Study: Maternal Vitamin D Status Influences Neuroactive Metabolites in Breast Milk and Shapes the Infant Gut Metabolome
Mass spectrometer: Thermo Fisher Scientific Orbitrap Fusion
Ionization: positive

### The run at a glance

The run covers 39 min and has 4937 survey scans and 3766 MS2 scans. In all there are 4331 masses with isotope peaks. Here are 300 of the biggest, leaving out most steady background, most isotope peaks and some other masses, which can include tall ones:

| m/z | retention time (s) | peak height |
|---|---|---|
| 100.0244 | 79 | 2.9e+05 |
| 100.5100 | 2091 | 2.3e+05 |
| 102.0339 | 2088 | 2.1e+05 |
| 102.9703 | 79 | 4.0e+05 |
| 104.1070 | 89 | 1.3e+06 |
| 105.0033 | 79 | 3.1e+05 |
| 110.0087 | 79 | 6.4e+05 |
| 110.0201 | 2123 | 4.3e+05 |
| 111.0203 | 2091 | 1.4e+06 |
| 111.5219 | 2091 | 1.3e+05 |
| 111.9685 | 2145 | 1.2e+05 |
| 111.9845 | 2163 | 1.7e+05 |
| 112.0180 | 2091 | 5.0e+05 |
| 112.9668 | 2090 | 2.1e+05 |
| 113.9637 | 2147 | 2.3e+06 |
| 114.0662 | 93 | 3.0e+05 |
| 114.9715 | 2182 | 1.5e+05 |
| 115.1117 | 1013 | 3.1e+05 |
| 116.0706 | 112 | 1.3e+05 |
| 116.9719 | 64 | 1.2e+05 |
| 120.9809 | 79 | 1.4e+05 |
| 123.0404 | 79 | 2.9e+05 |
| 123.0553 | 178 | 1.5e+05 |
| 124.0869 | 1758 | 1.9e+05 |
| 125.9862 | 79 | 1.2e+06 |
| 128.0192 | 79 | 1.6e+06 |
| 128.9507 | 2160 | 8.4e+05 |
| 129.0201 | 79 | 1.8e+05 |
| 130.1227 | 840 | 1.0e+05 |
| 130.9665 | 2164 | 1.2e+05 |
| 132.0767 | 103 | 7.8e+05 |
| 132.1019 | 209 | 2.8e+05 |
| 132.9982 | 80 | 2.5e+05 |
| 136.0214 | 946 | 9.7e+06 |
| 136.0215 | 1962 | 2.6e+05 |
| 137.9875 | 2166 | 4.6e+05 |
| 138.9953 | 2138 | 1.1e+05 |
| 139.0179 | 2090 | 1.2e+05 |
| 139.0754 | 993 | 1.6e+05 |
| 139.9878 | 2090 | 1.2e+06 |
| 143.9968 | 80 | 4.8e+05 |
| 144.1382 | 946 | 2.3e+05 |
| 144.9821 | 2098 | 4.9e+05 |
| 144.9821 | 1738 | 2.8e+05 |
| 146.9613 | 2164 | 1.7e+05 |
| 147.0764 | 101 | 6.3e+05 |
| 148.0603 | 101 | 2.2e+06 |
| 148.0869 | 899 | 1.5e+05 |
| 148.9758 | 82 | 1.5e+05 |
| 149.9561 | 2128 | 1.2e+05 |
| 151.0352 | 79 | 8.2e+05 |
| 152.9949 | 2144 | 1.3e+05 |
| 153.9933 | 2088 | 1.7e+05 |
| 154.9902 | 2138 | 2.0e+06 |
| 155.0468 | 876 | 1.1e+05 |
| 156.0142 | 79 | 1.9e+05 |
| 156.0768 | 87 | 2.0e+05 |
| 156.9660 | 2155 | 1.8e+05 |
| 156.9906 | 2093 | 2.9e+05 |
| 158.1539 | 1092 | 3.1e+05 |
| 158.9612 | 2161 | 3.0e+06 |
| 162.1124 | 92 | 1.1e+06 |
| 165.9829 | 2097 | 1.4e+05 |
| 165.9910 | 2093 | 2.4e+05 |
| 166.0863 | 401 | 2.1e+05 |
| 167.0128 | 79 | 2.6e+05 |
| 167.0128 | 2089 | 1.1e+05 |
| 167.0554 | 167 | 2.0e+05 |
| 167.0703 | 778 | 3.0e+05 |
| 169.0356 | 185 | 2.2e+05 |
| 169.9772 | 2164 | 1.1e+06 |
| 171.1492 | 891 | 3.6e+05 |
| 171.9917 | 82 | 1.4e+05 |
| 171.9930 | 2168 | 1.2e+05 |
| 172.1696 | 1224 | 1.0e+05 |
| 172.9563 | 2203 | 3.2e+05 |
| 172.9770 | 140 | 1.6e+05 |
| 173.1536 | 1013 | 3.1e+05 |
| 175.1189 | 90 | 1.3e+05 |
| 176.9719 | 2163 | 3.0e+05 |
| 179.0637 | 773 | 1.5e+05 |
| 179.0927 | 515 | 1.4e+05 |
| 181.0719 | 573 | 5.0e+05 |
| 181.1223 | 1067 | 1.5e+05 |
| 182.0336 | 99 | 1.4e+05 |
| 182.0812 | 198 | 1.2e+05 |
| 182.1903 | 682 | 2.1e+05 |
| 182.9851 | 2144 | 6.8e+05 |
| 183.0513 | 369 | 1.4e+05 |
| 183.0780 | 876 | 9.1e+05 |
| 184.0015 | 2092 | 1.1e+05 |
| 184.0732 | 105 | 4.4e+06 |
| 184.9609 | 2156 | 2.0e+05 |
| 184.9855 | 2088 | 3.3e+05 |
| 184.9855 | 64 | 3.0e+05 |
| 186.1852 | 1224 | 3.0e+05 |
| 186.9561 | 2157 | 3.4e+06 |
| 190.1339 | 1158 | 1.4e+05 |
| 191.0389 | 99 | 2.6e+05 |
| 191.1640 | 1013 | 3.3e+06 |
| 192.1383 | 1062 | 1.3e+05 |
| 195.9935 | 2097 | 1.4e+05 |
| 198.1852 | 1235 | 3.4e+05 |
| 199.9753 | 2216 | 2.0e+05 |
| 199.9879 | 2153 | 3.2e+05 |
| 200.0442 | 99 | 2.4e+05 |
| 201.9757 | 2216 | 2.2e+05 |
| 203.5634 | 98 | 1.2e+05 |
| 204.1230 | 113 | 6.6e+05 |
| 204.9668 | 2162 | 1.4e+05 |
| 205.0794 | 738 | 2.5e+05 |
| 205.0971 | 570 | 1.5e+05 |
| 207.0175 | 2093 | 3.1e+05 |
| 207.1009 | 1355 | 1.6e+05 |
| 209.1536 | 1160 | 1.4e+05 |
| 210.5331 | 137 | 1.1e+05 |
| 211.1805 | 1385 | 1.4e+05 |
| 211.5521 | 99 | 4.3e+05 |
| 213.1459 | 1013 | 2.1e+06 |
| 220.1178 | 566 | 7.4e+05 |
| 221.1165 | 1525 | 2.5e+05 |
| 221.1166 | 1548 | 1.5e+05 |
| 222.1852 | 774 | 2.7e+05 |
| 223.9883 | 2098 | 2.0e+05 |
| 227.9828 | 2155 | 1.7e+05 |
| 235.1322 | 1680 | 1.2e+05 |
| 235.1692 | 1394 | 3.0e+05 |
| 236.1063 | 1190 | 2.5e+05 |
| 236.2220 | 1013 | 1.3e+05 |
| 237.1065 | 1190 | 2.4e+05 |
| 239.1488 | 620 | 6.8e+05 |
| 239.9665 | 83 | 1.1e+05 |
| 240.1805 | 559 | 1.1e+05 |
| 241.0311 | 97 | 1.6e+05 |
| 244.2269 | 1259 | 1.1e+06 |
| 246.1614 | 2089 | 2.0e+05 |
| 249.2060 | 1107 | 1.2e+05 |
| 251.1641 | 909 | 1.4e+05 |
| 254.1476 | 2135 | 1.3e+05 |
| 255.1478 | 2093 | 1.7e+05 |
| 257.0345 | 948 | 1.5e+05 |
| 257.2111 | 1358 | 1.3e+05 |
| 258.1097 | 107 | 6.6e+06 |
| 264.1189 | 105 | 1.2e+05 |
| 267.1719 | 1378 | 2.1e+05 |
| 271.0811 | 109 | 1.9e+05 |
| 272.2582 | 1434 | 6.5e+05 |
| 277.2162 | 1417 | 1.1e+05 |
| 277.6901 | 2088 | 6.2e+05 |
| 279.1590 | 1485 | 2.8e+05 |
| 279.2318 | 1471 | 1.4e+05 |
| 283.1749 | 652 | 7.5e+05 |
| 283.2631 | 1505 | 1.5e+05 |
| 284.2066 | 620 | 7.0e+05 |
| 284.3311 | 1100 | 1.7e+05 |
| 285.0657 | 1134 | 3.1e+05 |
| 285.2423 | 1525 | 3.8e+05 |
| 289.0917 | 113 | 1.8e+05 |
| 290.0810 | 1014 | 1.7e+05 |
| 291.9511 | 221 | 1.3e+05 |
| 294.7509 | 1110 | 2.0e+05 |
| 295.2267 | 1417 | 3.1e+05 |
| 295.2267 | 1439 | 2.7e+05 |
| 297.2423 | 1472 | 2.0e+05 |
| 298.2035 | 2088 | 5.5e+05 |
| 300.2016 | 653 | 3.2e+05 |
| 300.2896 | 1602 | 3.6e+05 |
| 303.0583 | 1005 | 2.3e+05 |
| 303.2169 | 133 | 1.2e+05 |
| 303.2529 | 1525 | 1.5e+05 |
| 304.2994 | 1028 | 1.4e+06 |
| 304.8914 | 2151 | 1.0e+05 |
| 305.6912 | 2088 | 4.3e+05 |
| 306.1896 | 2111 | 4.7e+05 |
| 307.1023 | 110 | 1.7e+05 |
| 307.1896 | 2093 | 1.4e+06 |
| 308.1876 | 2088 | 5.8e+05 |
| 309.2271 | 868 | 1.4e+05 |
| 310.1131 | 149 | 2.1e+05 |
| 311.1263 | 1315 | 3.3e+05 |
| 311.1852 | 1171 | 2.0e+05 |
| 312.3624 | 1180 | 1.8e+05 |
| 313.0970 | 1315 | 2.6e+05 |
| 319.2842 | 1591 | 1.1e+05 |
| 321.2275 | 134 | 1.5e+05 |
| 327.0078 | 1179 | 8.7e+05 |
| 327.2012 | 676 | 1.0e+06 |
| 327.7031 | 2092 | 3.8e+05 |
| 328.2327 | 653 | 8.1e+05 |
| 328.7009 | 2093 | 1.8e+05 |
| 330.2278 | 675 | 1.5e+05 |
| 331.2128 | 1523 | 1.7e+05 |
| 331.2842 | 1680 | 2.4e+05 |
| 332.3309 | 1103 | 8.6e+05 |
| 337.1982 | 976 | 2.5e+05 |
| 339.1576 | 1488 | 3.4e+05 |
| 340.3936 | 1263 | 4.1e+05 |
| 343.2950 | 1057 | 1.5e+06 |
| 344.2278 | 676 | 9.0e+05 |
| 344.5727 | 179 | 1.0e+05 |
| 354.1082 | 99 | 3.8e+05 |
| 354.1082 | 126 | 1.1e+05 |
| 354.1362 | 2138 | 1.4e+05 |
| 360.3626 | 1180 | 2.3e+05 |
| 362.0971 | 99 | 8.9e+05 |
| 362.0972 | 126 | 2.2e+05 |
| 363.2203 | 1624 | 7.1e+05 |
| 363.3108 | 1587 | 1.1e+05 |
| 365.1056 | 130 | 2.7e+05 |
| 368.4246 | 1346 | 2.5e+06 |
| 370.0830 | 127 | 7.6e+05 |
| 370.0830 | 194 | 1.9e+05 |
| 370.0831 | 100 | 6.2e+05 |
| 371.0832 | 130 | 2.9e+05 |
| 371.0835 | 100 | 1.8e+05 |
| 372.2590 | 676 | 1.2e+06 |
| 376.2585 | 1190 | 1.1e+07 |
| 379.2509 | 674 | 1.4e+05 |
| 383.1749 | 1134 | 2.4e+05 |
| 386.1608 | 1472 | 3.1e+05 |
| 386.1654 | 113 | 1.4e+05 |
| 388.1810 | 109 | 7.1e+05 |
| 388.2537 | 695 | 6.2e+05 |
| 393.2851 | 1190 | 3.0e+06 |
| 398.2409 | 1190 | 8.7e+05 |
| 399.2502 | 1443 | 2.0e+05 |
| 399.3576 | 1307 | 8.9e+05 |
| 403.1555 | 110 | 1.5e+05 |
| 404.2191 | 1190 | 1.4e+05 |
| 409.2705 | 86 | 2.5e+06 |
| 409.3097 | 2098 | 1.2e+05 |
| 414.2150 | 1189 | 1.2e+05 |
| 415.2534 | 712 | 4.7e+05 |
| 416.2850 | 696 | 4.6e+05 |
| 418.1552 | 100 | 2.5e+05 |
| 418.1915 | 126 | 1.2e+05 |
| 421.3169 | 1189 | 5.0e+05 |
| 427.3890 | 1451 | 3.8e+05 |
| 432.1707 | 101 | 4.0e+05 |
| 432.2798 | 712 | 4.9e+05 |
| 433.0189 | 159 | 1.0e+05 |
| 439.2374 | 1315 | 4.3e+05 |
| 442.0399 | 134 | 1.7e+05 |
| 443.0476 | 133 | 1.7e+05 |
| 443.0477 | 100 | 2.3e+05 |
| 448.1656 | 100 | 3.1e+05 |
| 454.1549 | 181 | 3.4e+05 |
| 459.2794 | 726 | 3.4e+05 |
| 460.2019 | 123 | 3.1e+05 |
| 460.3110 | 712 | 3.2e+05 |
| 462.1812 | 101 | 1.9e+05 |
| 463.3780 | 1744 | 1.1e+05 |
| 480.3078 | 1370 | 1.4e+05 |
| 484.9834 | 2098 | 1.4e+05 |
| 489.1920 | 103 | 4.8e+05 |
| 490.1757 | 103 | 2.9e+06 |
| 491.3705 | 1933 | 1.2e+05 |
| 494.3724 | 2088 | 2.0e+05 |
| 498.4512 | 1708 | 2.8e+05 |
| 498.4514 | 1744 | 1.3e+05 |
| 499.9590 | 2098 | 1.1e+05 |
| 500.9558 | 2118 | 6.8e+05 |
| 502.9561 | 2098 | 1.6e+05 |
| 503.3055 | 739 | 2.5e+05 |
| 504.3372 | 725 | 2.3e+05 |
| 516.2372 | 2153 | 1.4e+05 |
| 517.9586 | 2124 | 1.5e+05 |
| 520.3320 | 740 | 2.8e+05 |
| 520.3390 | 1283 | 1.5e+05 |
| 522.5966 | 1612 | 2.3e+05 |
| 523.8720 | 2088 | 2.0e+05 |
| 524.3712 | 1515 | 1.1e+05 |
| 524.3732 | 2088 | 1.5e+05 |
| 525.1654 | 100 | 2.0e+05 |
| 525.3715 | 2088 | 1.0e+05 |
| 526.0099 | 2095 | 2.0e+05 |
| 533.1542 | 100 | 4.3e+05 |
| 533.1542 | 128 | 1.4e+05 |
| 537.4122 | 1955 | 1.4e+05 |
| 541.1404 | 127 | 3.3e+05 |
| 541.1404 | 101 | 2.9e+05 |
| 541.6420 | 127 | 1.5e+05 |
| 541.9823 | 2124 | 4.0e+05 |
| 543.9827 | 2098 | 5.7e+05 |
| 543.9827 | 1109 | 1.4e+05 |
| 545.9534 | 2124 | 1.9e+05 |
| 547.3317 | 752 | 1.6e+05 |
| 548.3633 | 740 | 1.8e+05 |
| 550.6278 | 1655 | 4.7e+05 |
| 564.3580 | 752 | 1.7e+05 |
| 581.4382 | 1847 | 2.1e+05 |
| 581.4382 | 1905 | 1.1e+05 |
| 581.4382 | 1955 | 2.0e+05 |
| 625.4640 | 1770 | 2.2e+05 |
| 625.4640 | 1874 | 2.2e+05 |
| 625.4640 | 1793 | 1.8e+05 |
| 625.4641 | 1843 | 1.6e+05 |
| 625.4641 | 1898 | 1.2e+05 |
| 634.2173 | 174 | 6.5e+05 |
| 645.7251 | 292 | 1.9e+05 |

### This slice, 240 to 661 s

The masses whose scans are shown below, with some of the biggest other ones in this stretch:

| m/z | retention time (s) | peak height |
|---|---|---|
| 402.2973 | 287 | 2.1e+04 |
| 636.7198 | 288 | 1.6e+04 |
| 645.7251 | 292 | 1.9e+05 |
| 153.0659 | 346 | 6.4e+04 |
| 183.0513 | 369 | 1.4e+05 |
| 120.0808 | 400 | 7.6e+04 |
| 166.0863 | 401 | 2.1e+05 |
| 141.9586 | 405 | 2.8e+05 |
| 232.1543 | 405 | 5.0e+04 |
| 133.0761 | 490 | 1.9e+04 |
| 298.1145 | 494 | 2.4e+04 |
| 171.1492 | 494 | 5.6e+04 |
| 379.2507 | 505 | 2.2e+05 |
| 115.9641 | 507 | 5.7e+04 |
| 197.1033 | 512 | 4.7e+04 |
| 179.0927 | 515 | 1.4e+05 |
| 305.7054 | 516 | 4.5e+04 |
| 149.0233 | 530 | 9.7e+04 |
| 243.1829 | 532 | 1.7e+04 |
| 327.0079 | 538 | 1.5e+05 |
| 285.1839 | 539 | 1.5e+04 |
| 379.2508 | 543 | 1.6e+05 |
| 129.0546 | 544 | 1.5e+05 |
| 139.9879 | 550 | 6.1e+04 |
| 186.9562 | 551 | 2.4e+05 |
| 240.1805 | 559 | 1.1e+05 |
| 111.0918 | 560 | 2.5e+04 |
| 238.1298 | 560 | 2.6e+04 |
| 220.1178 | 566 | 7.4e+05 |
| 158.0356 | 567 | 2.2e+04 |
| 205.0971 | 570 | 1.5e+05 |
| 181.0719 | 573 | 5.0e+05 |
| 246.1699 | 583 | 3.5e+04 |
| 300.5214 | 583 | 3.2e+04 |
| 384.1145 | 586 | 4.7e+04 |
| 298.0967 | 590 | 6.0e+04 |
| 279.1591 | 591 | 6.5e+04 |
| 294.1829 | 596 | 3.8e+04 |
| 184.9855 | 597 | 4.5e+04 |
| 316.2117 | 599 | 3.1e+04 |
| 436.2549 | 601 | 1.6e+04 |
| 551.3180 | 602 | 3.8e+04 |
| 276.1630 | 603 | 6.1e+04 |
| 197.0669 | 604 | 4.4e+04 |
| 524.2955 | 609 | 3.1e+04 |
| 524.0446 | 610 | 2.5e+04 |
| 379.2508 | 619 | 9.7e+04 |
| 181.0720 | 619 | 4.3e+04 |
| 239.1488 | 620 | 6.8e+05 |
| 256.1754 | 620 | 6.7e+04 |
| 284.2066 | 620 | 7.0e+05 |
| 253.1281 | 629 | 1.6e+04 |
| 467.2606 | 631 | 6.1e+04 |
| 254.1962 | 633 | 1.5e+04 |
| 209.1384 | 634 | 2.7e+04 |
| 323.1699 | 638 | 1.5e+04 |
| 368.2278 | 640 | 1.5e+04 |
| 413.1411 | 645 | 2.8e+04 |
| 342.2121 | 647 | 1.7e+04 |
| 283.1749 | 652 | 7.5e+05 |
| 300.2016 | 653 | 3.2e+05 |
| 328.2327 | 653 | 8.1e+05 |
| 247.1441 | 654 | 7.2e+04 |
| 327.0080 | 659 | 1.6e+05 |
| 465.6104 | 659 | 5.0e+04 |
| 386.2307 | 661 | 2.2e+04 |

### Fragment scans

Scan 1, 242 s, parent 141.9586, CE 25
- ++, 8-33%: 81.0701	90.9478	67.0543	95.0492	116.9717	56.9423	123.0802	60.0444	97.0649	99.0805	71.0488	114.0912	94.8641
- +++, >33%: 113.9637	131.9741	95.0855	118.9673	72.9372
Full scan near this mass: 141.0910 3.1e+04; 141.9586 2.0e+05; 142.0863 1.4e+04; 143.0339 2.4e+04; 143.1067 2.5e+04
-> Likely inorganic or metal-containing ion.

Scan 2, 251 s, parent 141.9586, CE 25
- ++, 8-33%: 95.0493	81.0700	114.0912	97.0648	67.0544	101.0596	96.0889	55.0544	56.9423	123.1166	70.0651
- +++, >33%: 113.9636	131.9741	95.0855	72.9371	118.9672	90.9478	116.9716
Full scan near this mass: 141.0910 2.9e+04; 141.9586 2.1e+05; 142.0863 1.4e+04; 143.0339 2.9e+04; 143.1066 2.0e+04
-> Likely inorganic or metal-containing ion.

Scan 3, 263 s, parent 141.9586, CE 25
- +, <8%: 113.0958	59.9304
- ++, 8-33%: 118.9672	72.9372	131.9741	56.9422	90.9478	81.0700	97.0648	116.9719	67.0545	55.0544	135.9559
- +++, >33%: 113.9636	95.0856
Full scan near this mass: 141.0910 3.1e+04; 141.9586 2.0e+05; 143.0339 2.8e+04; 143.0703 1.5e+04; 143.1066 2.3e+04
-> Likely inorganic or metal-containing ion.

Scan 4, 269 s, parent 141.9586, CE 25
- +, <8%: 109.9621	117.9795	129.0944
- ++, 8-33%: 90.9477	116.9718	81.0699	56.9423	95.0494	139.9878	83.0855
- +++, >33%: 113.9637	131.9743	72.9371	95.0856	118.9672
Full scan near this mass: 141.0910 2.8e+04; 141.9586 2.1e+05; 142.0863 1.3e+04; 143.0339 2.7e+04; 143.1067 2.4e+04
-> Likely inorganic or metal-containing ion.

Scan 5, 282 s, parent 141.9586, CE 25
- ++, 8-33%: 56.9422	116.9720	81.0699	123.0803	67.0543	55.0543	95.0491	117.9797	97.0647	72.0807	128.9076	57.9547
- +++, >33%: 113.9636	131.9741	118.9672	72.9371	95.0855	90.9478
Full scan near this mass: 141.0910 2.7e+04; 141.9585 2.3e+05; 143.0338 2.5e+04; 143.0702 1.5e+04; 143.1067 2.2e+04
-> Likely inorganic or metal-containing ion.

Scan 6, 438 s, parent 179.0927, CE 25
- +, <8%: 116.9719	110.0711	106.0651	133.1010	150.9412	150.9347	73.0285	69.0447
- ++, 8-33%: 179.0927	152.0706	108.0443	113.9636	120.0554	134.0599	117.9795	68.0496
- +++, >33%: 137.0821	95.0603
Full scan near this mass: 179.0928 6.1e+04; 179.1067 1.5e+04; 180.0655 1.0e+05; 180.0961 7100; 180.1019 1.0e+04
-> Composition C8H11N4O+; not identified further.
Peaks:
  179.0927 C8H11N4O+ precursor
  137.0821 C6H9N4+
  120.0554 C6H6N3+
  110.0711 C5H8N3+
  108.0443 C6H6NO+
  106.0651 C7H8N+
  95.0603 C5H7N2+
  69.0447 C3H5N2+
  68.0496 C4H6N+

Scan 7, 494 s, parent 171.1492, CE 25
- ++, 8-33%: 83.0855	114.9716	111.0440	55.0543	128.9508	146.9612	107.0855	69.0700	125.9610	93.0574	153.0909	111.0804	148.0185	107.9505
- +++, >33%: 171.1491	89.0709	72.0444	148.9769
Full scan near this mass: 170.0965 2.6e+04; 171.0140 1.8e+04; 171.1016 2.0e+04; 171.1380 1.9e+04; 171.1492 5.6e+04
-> [M+H]+ of C9H18N2O; a weak lead is 3-Cyclohexyl-1,1-dimethylurea, CN(C)C(=O)NC1CCCCC1 or something close to it. The spectrum may be mixed.
Peaks:
  171.1491 C9H19N2O+ precursor
  111.0804 C7H11O+
  107.0855 C8H11+
  93.0574 C6H7N+•
  89.0709 C3H9N2O+
  83.0855 C6H11+
  72.0444 C3H6NO+
  69.0700 C5H9+
  55.0543 C4H7+
Ranked candidates for C9H18N2O [M+H]+:
  3-Cyclohexyl-1,1-dimethylurea, CN(C)C(=O)NC1CCCCC1 (0.23)
  none of these (0.77)

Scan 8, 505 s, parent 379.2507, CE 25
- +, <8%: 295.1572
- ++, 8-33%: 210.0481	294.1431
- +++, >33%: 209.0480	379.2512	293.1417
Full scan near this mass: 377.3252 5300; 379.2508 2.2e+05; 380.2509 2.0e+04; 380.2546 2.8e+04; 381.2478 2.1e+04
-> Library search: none. Candidate ion formulas, none certain: C19H39O5S+, score 0.87. Top candidate: [M+H]+ of C19H38O5S. If C19H39O5S+: peaks explained: 295.1572 C13H27O5S+, 293.1417 C13H25O5S+, 209.0480 C7H13O5S+.

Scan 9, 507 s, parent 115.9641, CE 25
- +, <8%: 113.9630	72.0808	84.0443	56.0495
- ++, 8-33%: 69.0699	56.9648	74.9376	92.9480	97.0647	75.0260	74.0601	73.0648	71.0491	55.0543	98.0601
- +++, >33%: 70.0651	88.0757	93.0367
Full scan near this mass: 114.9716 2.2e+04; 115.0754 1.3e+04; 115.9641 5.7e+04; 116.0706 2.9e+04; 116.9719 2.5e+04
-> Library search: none. Formula: undetermined.

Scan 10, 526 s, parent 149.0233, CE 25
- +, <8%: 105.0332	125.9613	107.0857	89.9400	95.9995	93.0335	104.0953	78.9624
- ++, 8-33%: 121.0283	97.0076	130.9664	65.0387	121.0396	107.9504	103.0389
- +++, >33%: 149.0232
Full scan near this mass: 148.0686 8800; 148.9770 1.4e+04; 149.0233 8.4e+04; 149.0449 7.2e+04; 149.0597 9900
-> Composition C8H5O3+; not identified further. The spectrum may be mixed.

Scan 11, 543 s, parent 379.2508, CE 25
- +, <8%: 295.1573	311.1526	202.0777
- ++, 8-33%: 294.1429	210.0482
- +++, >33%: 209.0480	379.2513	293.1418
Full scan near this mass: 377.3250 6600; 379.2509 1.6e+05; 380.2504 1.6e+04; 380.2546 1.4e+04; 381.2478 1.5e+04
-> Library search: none. Candidate ion formulas, none certain: C19H39O5S+, score 0.89. Top candidate: [M+H]+ of C19H38O5S. If C19H39O5S+: assigned product ions: 295.1573 C13H27O5S+, 293.1418 C13H25O5S+, 209.0480 C7H13O5S+.

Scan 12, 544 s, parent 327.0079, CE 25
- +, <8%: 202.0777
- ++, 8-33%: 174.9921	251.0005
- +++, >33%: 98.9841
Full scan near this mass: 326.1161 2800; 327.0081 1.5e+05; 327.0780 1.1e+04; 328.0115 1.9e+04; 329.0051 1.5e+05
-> Ion formula probably C9H19Cl3O4P+.
Ranked candidates for C9H18Cl3O4P [M+H]+:
  Tris(2-chloropropyl) phosphate, CC(Cl)COP(=O)(OCC(C)Cl)OCC(C)Cl (0.22)
  Tris(1-chloro-2-propyl)phosphate, CC(CCl)OP(=O)(OC(C)CCl)OC(C)CCl (0.17)
  bis(1-chloropropan-2-yl) 2-chloropropyl phosphate, CC(Cl)COP(=O)(OC(C)CCl)OC(C)CCl (0.06)
  1-chloropropan-2-yl bis(2-chloropropyl) phosphate, CC(Cl)COP(=O)(OCC(C)Cl)OC(C)CCl (0.04)
  Tris(3-chloropropyl) phosphate, O=P(OCCCCl)(OCCCCl)OCCCCl (0.04)
  none of these (0.47)

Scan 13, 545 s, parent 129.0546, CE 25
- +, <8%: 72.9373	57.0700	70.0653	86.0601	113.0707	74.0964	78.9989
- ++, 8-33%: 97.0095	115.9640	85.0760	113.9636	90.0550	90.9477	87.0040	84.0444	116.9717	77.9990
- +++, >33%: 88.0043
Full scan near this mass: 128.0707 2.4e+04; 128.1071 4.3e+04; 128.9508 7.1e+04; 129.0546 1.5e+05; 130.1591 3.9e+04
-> Composition C6H9O3+; not identified further. This scan alone may not settle the call. Much of the strong signal is not assigned to this ion.

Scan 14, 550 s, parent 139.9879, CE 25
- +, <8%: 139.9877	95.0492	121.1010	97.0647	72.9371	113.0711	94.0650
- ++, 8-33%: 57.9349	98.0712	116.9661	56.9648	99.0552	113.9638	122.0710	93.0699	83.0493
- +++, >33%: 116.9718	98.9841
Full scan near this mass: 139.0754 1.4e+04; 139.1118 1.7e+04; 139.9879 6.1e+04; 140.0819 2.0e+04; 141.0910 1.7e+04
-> Likely inorganic or metal-containing ion.

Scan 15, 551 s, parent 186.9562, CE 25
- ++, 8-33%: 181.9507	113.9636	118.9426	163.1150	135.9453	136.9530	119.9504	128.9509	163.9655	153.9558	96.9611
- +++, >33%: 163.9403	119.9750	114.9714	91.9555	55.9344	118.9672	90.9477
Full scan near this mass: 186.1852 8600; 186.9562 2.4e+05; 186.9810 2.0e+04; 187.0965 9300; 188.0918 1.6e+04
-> Likely inorganic or metal-containing ion.

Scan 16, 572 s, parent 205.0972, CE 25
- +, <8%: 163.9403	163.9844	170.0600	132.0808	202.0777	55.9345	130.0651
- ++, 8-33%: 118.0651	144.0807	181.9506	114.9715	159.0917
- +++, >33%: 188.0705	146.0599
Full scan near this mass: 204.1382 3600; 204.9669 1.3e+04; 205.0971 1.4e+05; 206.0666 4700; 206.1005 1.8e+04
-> Level 2: Tryptophan | C11H12N2O2 | [M+H]+ | NC(Cc1c[nH]c2ccccc12)C(=O)O Could also be O=C(O)CNCc1c[nH]c2ccccc12. Compound class: Indoles and derivatives.
Peaks:
  188.0705 C11H10NO2+
  170.0600 C11H8NO+
  159.0917 C10H11N2+
  146.0599 C9H8NO+
  144.0807 C10H10N+
  132.0808 C9H10N+
  130.0651 C9H8N+
  118.0651 C8H8N+

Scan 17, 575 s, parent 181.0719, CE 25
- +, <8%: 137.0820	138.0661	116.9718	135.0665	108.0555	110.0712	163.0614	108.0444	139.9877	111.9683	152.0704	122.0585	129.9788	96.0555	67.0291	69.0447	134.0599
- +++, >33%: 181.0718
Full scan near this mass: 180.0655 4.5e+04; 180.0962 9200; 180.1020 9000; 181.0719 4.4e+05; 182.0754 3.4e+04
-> [M+H]+ of C7H8N4O2; best candidate, uncertain: Theobromine, Cn1cnc2c1c(=O)[nH]c(=O)n2C. Class: Imidazopyrimidines.
Peaks:
  181.0718 C7H9N4O2+ precursor
  163.0614 C7H7N4O+
  138.0661 C6H8N3O+
  137.0820 C6H9N4+
  135.0665 C6H7N4+
  122.0585 C5H6N4+•
  110.0712 C5H8N3+
  108.0555 C5H6N3+
  108.0444 C6H6NO+
  96.0555 C4H6N3+
  69.0447 C3H5N2+
  67.0291 C3H3N2+
Ranked candidates for C7H8N4O2 [M+H]+:
  Theobromine, Cn1cnc2c1c(=O)[nH]c(=O)n2C (0.65)
  none of these (0.35)

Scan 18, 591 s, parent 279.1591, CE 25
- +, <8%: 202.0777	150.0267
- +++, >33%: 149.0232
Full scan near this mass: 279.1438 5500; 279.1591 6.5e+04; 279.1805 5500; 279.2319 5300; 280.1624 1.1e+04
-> [M+H]+ of C16H22O4; a weak lead is Diisobutyl phthalate, CC(C)COC(=O)c1ccccc1C(=O)OCC(C)C or something close to it. Class: Benzene and substituted derivatives.
Peaks:
  149.0232 C8H5O3+

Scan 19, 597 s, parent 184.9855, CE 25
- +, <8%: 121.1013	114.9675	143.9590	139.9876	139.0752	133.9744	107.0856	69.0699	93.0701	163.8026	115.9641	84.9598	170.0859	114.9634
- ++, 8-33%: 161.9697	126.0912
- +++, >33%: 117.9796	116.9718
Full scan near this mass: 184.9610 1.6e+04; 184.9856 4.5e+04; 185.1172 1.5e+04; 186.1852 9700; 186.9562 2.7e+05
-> Likely inorganic or metal-containing ion. The spectrum may be mixed.

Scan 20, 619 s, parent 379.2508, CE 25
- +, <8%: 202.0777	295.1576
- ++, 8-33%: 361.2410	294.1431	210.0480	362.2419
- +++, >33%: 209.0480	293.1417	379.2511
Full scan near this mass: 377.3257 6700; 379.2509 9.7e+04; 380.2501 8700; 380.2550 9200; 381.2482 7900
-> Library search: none. Candidate ion formulas, none certain: C19H39O5S+, score 0.88. Top candidate: [M+H]+ of C19H38O5S. If C19H39O5S+: fragments: 361.2410 C19H37O4S+, 295.1576 C13H27O5S+, 293.1417 C13H25O5S+, 209.0480 C7H13O5S+. Neutral losses: H2O to 361.2410.

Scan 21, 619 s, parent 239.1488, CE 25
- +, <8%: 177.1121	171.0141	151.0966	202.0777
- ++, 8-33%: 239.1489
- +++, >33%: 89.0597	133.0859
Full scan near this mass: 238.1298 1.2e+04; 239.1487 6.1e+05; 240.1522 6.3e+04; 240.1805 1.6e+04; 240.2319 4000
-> Composition C10H23O6+; not identified further. Class: Organooxygen compounds. May be an in-source fragment.
Peaks:
  239.1489 C10H23O6+ precursor
  177.1121 C8H17O4+
  151.0966 C6H15O4+
  133.0859 C6H13O3+
  89.0597 C4H9O2+

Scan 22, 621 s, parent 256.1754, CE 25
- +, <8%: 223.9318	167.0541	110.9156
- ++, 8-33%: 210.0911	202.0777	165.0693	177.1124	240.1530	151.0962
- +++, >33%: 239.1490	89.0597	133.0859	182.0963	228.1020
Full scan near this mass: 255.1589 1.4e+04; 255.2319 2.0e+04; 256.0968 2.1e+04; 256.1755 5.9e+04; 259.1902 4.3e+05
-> [M+NH4]+ of C10H22O6; best candidate, uncertain: pentaethylene glycol, OCCOCCOCCOCCOCCO. This ion alone may not settle the call.
Peaks:
  239.1490 C10H23O6+
  177.1124 C8H17O4+
  151.0962 C6H15O4+
  133.0859 C6H13O3+
  89.0597 C4H9O2+

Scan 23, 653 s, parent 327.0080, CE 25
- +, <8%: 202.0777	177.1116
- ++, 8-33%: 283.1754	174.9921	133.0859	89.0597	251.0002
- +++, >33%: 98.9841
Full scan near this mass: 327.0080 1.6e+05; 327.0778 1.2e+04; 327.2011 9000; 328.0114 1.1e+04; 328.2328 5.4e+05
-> Composition C9H19Cl3O4P+; not identified further. Class: Organic phosphoric acids and derivatives.
Ranked candidates for C9H18Cl3O4P [M+H]+:
  Tris(1-chloro-2-propyl)phosphate, CC(CCl)OP(=O)(OC(C)CCl)OC(C)CCl (0.28)
  bis(1-chloropropan-2-yl) 2-chloropropyl phosphate, CC(Cl)COP(=O)(OC(C)CCl)OC(C)CCl (0.05)
  Tris(2-chloropropyl) phosphate, CC(Cl)COP(=O)(OCC(C)Cl)OCC(C)Cl (0.04)
  none of these (0.63)

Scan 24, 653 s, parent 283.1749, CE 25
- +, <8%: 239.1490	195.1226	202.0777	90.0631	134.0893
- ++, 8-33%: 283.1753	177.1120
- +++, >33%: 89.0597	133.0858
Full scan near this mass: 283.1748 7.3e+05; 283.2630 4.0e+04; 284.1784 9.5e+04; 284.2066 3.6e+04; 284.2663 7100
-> C12H26O7, seen as [M+H]+. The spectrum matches Hexaethylene glycol, OCCOCCOCCOCCOCCOCCO (MSI level 2). Belongs to Organooxygen compounds.
Peaks:
  283.1753 C12H27O7+ precursor
  239.1490 C10H23O6+
  195.1226 C8H19O5+
  177.1120 C8H17O4+
  133.0858 C6H13O3+
  89.0597 C4H9O2+

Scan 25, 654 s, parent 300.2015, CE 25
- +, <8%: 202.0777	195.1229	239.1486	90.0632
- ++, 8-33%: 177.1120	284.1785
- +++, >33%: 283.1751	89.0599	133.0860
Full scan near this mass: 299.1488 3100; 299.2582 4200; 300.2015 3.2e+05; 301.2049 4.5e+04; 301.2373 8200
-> Comes out with scan 24, and together they fit one molecule, C12H26O7, as [M+H]+ there and [M+NH4]+ here. Best structure, with high confidence: Hexaethylene glycol, OCCOCCOCCOCCOCCOCCO (C12H26O7, [M+NH4]+). Class: Organooxygen compounds.
Peaks:
  283.1751 C12H27O7+
  195.1229 C8H19O5+
  133.0860 C6H13O3+
  89.0599 C4H9O2+
Ranked candidates for C12H26O7 [M+NH4]+:
  Hexaethylene glycol, OCCOCCOCCOCCOCCOCCO (0.93)
  none of these (0.07)

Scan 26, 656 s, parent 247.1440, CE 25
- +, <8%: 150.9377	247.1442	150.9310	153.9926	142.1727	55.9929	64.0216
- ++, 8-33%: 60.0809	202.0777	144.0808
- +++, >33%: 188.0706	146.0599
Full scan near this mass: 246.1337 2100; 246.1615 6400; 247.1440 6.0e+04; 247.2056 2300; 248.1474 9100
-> [M]+ of C14H19N2O2, probably Hypaphorine, C[N+](C)(C)C(Cc1c[nH]c2ccccc12)C(=O)O. Class: Carboxylic acids and derivatives.
Peaks:
  247.1442 C14H19N2O2+ precursor
  188.0706 C11H10NO2+
  146.0599 C9H8NO+
  144.0808 C10H10N+
  60.0809 C3H10N+ protonated trimethylamine
Ranked candidates for C14H19N2O2 [M]+:
  Hypaphorine, C[N+](C)(C)C(Cc1c[nH]c2ccccc12)C(=O)O (0.88)
  none of these (0.12)

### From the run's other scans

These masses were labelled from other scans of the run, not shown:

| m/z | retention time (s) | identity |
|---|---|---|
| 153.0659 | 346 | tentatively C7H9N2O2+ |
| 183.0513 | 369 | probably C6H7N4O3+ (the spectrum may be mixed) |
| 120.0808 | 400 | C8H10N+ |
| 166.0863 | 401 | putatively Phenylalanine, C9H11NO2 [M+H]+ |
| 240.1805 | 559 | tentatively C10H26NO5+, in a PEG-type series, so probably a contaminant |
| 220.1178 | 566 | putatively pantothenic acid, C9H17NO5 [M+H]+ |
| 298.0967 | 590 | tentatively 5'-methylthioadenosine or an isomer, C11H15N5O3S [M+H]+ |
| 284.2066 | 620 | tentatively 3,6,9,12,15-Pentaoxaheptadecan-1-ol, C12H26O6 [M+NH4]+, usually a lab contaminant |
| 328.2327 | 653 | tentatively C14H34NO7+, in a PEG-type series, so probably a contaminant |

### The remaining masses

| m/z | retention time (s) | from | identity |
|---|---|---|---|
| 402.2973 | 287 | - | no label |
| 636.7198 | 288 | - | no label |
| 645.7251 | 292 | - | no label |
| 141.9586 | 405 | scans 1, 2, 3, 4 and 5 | probably an inorganic or metal-containing ion |
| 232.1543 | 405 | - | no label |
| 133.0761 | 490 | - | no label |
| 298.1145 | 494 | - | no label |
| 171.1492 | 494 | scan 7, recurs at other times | tentatively 3-Cyclohexyl-1,1-dimethylurea or an isomer, C9H18N2O [M+H]+ (the spectrum may be mixed) (perhaps background, or a peak's tail) |
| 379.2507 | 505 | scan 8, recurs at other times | no label (perhaps background, or a peak's tail) |
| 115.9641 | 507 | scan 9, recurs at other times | no label (perhaps background, or a peak's tail) |
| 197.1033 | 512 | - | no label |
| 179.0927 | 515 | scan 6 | C8H11N4O+ |
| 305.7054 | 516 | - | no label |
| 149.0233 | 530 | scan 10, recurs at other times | probably C8H5O3+ (the spectrum may be mixed) (perhaps background, or a peak's tail) |
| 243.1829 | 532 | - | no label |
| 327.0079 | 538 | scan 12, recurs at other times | tentatively C9H19Cl3O4P+ (perhaps background, or a peak's tail) |
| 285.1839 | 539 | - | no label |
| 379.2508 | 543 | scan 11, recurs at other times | no label (perhaps background, or a peak's tail) |
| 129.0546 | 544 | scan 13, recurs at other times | probably C6H9O3+ (the spectrum may be mixed) (perhaps background, or a peak's tail) |
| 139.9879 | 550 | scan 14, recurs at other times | probably an inorganic or metal-containing ion (perhaps background, or a peak's tail) |
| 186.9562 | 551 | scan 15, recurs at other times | probably an inorganic or metal-containing ion (perhaps background, or a peak's tail) |
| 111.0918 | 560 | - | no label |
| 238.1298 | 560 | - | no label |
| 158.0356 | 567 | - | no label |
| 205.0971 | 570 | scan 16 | putatively Tryptophan or an isomer, C11H12N2O2 [M+H]+ |
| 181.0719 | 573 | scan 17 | tentatively Theobromine, C7H8N4O2 [M+H]+ |
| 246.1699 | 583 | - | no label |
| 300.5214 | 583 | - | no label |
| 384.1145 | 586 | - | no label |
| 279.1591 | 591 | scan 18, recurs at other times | tentatively Diisobutyl phthalate or an isomer, C16H22O4 [M+H]+, usually a lab contaminant (perhaps background, or a peak's tail) |
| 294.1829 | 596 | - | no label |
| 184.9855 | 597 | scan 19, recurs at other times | probably an inorganic or metal-containing ion (perhaps background, or a peak's tail) |
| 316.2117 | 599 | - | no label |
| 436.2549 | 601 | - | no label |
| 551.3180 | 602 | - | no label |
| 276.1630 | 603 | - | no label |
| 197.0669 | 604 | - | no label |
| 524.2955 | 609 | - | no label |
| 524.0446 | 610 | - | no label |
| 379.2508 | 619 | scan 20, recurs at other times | no label (perhaps background, or a peak's tail) |
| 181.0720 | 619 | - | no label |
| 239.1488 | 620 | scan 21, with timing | probably [M+H]+ of the molecule that gives 256.1754 (tentatively pentaethylene glycol), usually a lab contaminant |
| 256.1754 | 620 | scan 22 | tentatively pentaethylene glycol, C10H22O6 [M+NH4]+, usually a lab contaminant |
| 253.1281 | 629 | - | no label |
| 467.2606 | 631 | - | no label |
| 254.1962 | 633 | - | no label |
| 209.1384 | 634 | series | probably an ethoxylated polymer, in a series with steps of C2H4O |
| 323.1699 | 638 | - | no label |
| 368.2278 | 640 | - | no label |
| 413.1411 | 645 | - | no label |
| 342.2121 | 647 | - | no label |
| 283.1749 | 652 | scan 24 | putatively Hexaethylene glycol, C12H26O7 [M+H]+, usually a lab contaminant |
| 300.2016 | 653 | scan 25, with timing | probably [M+NH4]+ of the molecule that gives 283.1749 (putatively Hexaethylene glycol), usually a lab contaminant |
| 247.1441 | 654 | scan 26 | likely Hypaphorine, C14H19N2O2 [M]+ |
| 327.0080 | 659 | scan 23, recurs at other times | C9H19Cl3O4P+ (perhaps background, or a peak's tail) |
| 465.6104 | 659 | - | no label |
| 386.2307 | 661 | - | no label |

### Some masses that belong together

- At 620 s, 2 masses probably come from one molecule, tentatively pentaethylene glycol (C10H22O6), usually a lab contaminant: 256.1754 [M+NH4]+ and 239.1488 [M+H]+.
- At 652 s, 2 masses probably come from one molecule, putatively Hexaethylene glycol (C12H26O7), usually a lab contaminant: 283.1749 [M+H]+ and 300.2016 [M+NH4]+.